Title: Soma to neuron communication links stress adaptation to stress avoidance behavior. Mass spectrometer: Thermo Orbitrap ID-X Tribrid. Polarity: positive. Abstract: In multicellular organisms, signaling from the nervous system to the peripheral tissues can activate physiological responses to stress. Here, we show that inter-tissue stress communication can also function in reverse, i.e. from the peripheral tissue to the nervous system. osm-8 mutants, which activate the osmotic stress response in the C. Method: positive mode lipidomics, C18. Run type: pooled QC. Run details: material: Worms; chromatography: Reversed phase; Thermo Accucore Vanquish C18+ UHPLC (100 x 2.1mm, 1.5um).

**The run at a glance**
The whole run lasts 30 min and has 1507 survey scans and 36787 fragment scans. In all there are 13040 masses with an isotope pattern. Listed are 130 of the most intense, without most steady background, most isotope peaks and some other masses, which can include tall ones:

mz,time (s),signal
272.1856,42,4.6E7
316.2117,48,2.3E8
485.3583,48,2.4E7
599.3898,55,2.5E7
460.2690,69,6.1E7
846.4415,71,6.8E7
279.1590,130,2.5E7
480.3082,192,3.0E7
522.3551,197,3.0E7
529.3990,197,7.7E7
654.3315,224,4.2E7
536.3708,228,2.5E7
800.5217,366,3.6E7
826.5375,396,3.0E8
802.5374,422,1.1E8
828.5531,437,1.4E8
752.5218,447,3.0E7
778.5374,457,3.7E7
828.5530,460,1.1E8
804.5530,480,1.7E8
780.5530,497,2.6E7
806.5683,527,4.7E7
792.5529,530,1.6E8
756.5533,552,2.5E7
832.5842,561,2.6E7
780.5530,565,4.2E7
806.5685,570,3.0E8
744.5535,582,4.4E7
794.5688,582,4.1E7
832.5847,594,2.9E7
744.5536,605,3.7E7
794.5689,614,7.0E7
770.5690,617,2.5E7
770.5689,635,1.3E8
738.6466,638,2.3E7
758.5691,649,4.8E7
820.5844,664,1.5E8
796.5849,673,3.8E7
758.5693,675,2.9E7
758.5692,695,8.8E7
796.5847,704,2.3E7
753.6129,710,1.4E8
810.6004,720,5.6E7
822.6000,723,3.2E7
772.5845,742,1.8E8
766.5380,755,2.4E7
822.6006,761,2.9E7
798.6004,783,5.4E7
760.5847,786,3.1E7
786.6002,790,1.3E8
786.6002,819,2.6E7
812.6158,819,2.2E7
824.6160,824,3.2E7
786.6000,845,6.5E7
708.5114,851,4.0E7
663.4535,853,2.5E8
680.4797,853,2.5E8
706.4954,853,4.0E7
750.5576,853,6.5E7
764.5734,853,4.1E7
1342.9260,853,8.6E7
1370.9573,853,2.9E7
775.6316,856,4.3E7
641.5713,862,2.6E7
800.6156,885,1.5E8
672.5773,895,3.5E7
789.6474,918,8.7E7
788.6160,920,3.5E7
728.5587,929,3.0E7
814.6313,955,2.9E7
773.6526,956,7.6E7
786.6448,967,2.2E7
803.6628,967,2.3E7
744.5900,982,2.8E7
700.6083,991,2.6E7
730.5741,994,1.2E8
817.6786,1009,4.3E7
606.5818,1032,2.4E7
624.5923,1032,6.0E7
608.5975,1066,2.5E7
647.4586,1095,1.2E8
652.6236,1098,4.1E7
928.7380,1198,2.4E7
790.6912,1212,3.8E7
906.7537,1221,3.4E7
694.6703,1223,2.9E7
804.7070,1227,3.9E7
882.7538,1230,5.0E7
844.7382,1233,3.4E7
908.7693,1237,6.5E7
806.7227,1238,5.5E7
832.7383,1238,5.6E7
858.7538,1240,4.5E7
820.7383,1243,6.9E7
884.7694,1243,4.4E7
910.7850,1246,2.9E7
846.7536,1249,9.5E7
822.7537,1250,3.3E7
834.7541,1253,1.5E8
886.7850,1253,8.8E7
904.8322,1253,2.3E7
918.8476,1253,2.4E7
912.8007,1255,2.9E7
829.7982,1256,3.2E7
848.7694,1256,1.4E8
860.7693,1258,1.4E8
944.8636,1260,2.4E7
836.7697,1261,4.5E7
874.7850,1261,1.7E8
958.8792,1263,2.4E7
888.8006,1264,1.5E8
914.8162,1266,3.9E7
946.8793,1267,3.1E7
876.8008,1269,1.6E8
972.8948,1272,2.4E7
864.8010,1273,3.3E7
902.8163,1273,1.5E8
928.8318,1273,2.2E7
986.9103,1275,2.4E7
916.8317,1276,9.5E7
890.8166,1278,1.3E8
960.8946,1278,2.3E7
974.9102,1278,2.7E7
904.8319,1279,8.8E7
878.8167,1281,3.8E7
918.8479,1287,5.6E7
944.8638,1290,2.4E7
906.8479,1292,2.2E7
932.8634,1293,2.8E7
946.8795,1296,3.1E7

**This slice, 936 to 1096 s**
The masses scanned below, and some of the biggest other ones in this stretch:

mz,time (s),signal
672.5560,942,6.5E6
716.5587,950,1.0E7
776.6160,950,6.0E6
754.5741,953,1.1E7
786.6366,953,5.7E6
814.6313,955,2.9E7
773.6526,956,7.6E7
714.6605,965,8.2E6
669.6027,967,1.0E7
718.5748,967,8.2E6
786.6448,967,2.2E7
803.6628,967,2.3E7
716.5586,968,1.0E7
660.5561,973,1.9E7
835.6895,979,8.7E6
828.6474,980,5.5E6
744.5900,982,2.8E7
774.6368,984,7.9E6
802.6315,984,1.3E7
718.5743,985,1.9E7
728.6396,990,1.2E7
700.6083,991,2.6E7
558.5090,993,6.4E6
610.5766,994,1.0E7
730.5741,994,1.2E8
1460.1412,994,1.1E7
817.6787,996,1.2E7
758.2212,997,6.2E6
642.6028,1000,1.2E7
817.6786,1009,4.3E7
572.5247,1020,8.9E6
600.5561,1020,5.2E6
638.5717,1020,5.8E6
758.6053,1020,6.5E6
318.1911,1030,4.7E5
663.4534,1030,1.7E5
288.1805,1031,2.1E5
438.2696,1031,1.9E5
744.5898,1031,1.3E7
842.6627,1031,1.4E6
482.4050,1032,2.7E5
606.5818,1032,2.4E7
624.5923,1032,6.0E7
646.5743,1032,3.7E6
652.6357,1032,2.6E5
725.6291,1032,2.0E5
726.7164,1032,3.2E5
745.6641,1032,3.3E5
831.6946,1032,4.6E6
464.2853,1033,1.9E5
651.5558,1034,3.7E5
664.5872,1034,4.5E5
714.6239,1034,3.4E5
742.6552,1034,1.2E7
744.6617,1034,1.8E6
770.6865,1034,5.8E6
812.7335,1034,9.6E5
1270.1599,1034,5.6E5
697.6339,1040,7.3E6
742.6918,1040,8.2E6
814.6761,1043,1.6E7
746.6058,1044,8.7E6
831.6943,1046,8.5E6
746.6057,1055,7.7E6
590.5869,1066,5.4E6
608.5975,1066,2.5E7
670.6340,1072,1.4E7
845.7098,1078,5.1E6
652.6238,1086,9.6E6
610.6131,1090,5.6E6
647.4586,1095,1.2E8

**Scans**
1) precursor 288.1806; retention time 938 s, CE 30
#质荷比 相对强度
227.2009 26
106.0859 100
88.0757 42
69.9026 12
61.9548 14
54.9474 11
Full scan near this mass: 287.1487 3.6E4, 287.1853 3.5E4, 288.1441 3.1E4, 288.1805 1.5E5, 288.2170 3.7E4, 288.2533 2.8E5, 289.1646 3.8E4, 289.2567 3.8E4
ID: Ranked ion formulas (unconfirmed): C14H26NO5+ 0.50. Under C14H26NO5+: fragment formulas: 106.0859 C4H12NO2+, 88.0757 C4H10NO+. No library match. The spectrum may be mixed.

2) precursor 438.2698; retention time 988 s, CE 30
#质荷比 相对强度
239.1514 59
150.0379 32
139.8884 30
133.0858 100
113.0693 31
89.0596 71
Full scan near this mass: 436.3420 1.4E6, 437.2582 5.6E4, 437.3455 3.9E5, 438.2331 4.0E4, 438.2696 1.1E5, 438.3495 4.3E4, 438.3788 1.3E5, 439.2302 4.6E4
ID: Tentative composition C20H40NO9+. The call may need more than this one scan. The spectrum may be mixed.
Assigned peaks:
239.1514 = C13H21NO3+•
133.0858 = C6H13O3+
89.0596 = C4H9O2+

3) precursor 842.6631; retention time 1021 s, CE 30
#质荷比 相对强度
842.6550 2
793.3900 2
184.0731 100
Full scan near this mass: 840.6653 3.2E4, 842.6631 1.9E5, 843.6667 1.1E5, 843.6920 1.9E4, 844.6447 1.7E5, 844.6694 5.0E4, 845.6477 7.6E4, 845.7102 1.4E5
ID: C48H93NO8P+; most likely C48H92NO8P as [M+H]+. No structure assigned. A better scan would help confirm this.
Assigned peaks:
842.6550 = precursor
184.0731 = C5H15NO4P+

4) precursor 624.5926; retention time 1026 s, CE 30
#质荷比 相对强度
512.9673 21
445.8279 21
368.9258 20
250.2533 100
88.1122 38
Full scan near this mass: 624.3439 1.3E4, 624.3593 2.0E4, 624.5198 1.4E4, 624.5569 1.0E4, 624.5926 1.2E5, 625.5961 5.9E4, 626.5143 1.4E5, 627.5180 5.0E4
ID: Tentatively the lipid Cer 39:1;O3 (C39H77NO4, [M+H]+).
Assigned peaks:
250.2533 = C17H32N+
88.1122 = C5H14N+

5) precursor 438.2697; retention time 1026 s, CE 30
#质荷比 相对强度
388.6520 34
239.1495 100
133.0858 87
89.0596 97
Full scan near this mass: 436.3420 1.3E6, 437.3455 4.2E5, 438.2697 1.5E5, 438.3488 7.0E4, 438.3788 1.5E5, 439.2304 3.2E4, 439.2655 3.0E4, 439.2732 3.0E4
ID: Tentative composition C20H40NO9+. Another ion of the same compound would help confirm this. The spectrum may be mixed.
Assigned peaks:
133.0858 = C6H13O3+
89.0596 = C4H9O2+

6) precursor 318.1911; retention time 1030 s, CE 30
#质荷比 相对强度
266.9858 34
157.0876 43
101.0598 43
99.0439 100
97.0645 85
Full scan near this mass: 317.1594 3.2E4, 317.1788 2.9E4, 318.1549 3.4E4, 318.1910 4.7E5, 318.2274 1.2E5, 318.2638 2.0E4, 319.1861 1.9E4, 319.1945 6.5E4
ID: Tentative composition C15H28NO6+.
Assigned peaks:
157.0876 = C11H11N+•
101.0598 = C5H9O2+
99.0439 = C5H7O2+
97.0645 = C6H9O+

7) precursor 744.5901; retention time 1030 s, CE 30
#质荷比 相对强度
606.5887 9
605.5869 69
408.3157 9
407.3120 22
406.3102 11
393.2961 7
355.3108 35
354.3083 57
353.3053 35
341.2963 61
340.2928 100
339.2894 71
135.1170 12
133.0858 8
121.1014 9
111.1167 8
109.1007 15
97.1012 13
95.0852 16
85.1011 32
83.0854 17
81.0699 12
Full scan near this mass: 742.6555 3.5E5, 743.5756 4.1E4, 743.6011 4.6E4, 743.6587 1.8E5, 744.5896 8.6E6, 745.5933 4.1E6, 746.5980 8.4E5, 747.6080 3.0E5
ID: Ion formula C42H83NO7P+; adduct and structure open. Likely class: Glycerophospholipids.
Assigned peaks:
605.5869 = C40H77O3+
406.3102 = C28H40NO+
353.3053 = C22H41O3+
339.2894 = C21H39O3+
135.1170 = C10H15+
121.1014 = C9H13+
111.1167 = C8H15+
109.1007 = C8H13+
97.1012 = C7H13+
95.0852 = C7H11+
85.1011 = C6H13+
83.0854 = C6H11+
81.0699 = C6H9+

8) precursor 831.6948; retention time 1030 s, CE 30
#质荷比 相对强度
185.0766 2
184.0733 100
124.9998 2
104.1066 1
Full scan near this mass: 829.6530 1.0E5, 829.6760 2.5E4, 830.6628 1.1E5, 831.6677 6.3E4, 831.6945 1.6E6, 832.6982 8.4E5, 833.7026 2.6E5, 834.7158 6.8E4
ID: C47H96N2O7P+; most likely C47H95N2O7P as [M+H]+. No structure assigned.
Assigned peaks:
184.0733 = C5H15NO4P+

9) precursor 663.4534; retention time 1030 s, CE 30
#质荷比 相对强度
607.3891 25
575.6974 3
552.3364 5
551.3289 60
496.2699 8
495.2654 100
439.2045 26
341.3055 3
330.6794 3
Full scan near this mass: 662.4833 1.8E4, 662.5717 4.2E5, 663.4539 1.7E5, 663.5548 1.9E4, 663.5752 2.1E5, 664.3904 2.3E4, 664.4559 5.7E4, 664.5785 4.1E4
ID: Likely Tris(2,4-di-tert-butylphenyl)phosphate, CC(C)(C)c1ccc(OP(=O)(Oc2ccc(C(C)(C)C)cc2C(C)(C)C)Oc2ccc(C(C)(C)C)cc2C(C)(C)C)c(C(C)(C)C)c1 (C42H63O4P, [M+H]+). The spectrum may be mixed.
Ranked candidates for C42H63O4P [M+H]+:
Tris(2,4-di-tert-butylphenyl)phosphate, CC(C)(C)c1ccc(OP(=O)(Oc2ccc(C(C)(C)C)cc2C(C)(C)C)Oc2ccc(C(C)(C)C)cc2C(C)(C)C)c(C(C)(C)C)c1 82%
none of these 18%
Assigned peaks:
607.3891 = C38H56O4P+
551.3289 = C34H48O4P+
495.2654 = C30H40O4P+

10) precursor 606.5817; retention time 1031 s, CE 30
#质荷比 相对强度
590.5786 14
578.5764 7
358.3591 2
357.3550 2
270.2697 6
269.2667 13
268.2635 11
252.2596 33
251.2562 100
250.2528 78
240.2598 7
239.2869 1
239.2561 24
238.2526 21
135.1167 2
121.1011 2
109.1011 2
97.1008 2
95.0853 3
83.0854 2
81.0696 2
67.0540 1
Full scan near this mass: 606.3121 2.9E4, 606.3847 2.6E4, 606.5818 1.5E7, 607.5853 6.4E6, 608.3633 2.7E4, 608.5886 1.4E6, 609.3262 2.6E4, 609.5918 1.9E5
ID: Appears at about the same time as scan 4, and together they fit one molecule, C39H77NO4, as [M+H]+ there and [M+H-H2O]+ here. So this ion is probably C39H76NO3+.

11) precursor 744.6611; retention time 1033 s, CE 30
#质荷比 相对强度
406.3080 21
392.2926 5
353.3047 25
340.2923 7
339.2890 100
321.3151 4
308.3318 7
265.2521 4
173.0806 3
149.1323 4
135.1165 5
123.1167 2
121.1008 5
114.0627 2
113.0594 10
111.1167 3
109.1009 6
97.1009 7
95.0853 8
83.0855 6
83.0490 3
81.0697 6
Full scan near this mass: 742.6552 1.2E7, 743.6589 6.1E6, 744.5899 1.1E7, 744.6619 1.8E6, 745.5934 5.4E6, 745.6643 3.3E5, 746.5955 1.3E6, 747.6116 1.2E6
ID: Low-mass fragments fit 135.1165 C10H15+, 121.1008 C9H13+, 113.0594 C6H9O2+, 109.1009 C8H13+, 97.1009 C7H13+, 95.0853 C7H11+, 83.0855 C6H11+, 81.0697 C6H9+. Ranked ion formulas (unconfirmed): C46H86N3O4+ 0.09. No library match. The spectrum may be mixed.

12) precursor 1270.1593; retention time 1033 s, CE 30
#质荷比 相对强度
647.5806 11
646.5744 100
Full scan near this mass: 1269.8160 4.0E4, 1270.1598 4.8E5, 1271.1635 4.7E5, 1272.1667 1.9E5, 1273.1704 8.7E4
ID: Appears at about the same time as scan 4, and together they fit one molecule, C39H77NO4, as [M+H]+ there and [2M+Na]+ here. That would make the ion C78H154N2NaO8+.

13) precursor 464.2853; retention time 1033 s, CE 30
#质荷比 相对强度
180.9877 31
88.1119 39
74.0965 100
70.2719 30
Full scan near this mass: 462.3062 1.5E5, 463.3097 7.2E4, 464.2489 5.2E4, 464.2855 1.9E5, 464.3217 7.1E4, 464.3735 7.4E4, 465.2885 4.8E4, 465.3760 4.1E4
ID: Tentative composition C22H42NO9+. Another ion of the same compound would help confirm this. The spectrum may be mixed.
Assigned peaks:
88.1119 = C5H14N+
74.0965 = C4H12N+

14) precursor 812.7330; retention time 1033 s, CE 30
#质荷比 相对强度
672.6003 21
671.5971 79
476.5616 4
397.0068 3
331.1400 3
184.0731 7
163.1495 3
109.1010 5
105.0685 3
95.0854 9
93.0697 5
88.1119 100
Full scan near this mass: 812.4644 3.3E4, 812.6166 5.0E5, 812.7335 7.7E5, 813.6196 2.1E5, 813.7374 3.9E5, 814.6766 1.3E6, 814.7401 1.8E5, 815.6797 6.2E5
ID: Low-mass fragments fit 109.1010 C8H13+, 95.0854 C7H11+, 88.1119 C5H14N+. No formula scored well. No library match.

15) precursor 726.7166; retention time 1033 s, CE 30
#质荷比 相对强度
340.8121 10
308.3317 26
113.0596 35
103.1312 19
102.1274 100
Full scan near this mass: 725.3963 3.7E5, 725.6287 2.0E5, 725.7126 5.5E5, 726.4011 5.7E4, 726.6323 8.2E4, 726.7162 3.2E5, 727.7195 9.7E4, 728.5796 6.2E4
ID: Low-mass fragments fit 113.0596 C6H9O2+, 102.1274 C6H16N+. No formula scored well. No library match.

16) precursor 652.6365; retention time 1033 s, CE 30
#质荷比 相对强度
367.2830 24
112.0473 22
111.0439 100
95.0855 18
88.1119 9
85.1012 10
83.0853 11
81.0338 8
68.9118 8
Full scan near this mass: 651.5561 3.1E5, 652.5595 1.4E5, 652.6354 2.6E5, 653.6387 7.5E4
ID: Low-mass fragments fit 111.0439 C6H7O2+, 95.0855 C7H11+, 88.1119 C5H14N+, 85.1012 C6H13+, 83.0853 C6H11+, 81.0338 C5H5O+. No formula scored well. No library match.

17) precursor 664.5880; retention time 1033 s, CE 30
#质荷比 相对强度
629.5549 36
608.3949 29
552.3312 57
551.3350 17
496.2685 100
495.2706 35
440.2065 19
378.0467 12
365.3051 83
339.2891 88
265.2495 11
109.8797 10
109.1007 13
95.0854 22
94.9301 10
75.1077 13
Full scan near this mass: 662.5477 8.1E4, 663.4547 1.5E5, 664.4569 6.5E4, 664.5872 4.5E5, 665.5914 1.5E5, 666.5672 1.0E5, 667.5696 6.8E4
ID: Ion formula C41H78NO5+; adduct and structure open. Much of the strong signal is not assigned to this ion.

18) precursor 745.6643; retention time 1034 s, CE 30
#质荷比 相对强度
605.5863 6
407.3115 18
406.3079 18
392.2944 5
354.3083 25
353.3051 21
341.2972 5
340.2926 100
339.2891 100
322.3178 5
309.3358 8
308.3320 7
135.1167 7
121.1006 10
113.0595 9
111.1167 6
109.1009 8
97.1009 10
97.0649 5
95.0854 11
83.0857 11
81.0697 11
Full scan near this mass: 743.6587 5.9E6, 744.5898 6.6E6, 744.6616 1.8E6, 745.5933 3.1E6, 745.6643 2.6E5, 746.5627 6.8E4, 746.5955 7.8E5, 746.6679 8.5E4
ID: Low-mass fragments fit 135.1167 C10H15+, 121.1006 C9H13+, 113.0595 C6H9O2+, 111.1167 C8H15+, 109.1009 C8H13+, 97.1009 C7H13+, 97.0649 C6H9O+, 95.0854 C7H11+, 83.0857 C6H11+, 81.0697 C6H9+. No formula scored well. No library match. The spectrum may be mixed.

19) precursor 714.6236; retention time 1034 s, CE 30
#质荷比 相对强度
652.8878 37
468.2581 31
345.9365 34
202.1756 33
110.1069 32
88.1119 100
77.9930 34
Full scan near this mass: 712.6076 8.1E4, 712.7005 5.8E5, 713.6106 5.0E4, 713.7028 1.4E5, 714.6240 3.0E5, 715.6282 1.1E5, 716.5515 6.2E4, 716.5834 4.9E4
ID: Tentative composition C42H84NO7+. A better scan would help confirm this. Much of the strong signal is not assigned to this ion.

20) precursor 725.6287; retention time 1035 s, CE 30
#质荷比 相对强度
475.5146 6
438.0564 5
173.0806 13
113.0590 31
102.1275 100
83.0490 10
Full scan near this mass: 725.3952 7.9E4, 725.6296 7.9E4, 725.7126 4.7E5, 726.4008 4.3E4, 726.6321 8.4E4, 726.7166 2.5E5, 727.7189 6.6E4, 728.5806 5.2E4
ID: Low-mass fragments fit 173.0806 C8H13O4+, 113.0590 C6H9O2+, 102.1275 C6H16N+, 83.0490 C5H7O+. No formula scored well. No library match. The spectrum may be mixed.

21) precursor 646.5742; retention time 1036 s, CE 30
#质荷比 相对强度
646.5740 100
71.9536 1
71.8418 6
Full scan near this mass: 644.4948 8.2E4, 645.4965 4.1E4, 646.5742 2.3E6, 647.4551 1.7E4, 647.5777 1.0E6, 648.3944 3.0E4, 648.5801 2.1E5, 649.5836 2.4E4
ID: Elutes with scan 4, and the two masses fit one molecule, C39H77NO4, as [M+H]+ there and [M+Na]+ here. So this ion is probably C39H77NNaO4+.

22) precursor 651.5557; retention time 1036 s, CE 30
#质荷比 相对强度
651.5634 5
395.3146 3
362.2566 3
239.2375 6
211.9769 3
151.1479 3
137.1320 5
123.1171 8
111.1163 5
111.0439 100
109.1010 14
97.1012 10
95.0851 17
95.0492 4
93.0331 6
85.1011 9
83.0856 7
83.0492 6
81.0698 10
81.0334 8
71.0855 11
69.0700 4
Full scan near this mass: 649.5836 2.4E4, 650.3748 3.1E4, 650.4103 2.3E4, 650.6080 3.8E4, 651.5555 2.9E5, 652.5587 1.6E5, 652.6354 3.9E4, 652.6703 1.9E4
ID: C40H75O6+; most likely C40H74O6 as [M+H]+. No structure assigned.
Ranked candidates for C40H74O6 [M+H]+:
CCCCCCCCCCCCCCCCCC(=O)OC1COC2C(OC(=O)CCCCCCCCCCCCCCC)COC12 46%
none of these 54%
Assigned peaks:
239.2375 = C16H31O+
137.1320 = C10H17+
123.1171 = C9H15+
111.1163 = C8H15+
111.0439 = C6H7O2+
109.1010 = C8H13+
97.1012 = C7H13+
95.0851 = C7H11+
93.0331 = C6H5O+
85.1011 = C6H13+
83.0856 = C6H11+
83.0492 = C5H7O+
81.0698 = C6H9+
81.0334 = C5H5O+
71.0855 = C5H11+

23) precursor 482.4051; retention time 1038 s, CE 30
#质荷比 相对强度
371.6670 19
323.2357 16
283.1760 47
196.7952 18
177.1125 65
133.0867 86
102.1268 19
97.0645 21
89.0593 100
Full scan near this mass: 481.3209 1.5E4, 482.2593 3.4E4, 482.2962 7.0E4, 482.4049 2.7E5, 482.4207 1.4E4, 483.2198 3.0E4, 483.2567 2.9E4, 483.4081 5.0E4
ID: C25H56NO7+; most likely C25H52O7 as [M+NH4]+. No structure assigned. Likely class: Organooxygen compounds. A better scan would help confirm this.
Assigned peaks:
97.0645 = C6H9O+

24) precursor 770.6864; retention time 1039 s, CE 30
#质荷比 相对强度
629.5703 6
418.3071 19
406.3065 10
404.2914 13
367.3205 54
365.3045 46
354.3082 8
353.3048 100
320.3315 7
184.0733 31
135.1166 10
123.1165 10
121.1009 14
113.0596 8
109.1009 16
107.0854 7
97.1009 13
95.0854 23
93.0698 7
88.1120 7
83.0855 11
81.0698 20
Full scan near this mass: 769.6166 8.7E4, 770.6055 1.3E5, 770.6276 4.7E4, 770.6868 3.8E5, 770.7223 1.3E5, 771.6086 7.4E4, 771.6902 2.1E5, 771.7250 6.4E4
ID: Low-mass fragments fit 135.1166 C10H15+, 123.1165 C9H15+, 121.1009 C9H13+, 113.0596 C6H9O2+, 109.1009 C8H13+, 107.0854 C8H11+, 97.1009 C7H13+, 95.0854 C7H11+, 93.0698 C7H9+, 88.1120 C5H14N+, 83.0855 C6H11+, 81.0698 C6H9+. No formula scored well. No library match.

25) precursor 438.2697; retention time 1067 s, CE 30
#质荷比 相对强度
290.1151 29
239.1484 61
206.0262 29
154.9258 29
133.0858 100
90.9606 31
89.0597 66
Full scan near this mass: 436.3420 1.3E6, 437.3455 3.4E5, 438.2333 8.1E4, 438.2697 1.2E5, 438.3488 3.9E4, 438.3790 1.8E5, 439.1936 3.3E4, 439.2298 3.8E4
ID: Tentative composition C20H40NO9+. Another ion of the same compound would help confirm this. The spectrum may be mixed.
Assigned peaks:
239.1484 = C10H23O6+
133.0858 = C6H13O3+
89.0597 = C4H9O2+

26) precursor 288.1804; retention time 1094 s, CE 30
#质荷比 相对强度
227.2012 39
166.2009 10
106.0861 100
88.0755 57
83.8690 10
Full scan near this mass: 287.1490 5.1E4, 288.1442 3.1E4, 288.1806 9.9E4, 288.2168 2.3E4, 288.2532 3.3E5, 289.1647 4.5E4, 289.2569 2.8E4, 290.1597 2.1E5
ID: Tentative composition C14H26NO5+. A better scan would help confirm this. The spectrum may be mixed.
Assigned peaks:
106.0861 = C4H12NO2+
88.0755 = C4H10NO+

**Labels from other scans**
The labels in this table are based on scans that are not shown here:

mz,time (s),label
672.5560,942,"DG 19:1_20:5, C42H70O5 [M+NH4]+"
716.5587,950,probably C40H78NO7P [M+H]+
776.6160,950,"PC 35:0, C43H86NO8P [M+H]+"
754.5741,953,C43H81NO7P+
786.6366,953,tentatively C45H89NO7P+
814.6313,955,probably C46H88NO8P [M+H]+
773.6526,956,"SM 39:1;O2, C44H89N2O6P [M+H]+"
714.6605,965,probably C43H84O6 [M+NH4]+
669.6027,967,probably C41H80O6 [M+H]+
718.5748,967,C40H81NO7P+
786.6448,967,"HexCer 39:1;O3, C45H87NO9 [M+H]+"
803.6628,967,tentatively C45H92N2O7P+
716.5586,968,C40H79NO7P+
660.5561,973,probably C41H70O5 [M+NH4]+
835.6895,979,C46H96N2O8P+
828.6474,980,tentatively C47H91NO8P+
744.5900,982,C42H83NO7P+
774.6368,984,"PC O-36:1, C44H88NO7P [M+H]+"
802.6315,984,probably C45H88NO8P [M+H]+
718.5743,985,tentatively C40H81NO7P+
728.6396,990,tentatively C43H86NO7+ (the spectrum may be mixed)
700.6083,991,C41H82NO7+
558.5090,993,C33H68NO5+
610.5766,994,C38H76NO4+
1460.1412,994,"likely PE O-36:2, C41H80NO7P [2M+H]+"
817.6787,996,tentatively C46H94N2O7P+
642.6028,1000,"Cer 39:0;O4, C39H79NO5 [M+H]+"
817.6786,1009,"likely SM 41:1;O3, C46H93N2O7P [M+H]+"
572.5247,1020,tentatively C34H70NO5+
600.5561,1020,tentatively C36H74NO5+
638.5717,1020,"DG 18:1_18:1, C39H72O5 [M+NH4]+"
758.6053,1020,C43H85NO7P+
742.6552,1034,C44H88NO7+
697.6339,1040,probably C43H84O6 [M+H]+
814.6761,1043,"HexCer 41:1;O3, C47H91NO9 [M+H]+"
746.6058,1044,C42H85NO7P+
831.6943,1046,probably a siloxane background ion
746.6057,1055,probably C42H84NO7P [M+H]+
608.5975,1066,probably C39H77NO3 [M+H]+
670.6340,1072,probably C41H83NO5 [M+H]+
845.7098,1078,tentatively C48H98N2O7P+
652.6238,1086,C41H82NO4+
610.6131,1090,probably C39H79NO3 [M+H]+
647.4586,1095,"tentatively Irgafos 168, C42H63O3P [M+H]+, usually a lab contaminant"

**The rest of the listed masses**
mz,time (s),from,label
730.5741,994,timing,probably [M+H]+ of the molecule that gives 1460.1412 (likely PE O-36:2)
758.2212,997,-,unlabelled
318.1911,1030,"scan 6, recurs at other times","tentatively C15H28NO6+ (perhaps background, or a peak's tail)"
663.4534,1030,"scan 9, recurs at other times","likely Tris(2,4-di-tert-butylphenyl)phosphate, C42H63O4P [M+H]+ (the spectrum may be mixed), usually a lab contaminant (perhaps background, or a peak's tail)"
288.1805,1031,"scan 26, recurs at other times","tentatively C14H26NO5+ (the spectrum may be mixed) (perhaps background, or a peak's tail)"
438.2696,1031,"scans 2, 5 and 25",tentatively C20H40NO9+ (the spectrum may be mixed)
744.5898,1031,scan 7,C42H83NO7P+
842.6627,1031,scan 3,probably C48H92NO8P [M+H]+
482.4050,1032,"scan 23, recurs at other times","probably C25H52O7 [M+NH4]+ (perhaps background, or a peak's tail)"
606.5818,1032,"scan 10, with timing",probably [M+H-H2O]+ of the molecule that gives 624.5923 (tentatively Cer 39:1;O3)
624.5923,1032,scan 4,"tentatively Cer 39:1;O3, C39H77NO4 [M+H]+"
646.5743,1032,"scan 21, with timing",probably [M+Na]+ of the molecule that gives 624.5923 (tentatively Cer 39:1;O3)
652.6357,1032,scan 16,unlabelled
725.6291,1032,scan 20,unlabelled
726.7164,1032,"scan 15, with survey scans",probably an isotope peak of 725.7126
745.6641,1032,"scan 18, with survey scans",probably an isotope peak of 742.6552
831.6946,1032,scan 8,probably C47H95N2O7P [M+H]+
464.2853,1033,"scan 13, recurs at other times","tentatively C22H42NO9+ (the spectrum may be mixed) (perhaps background, or a peak's tail)"
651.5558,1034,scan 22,probably C40H74O6 [M+H]+
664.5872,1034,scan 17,probably C41H78NO5+ (the spectrum may be mixed)
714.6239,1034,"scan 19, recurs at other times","tentatively C42H84NO7+ (the spectrum may be mixed) (perhaps background, or a peak's tail)"
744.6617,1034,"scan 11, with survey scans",probably an isotope peak of 742.6552
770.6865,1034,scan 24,unlabelled
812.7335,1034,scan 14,unlabelled
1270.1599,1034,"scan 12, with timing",probably [2M+Na]+ of the molecule that gives 624.5923 (tentatively Cer 39:1;O3)
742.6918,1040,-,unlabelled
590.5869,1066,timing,probably [M+H-H2O]+ of the molecule that gives 608.5975 (C39H77NO3)

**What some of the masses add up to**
- At 994 s, 2 masses probably come from one molecule, likely PE O-36:2 (C41H80NO7P): 1460.1412 [2M+H]+ and 730.5741 [M+H]+.
- At 1032 s, 4 masses probably come from one molecule, tentatively Cer 39:1;O3 (C39H77NO4): 624.5923 [M+H]+, 646.5743 [M+Na]+, 606.5818 [M+H-H2O]+ and 1270.1599 [2M+Na]+.
- At 1066 s, 2 masses probably come from one molecule, C39H77NO3: 608.5975 [M+H]+ and 590.5869 [M+H-H2O]+.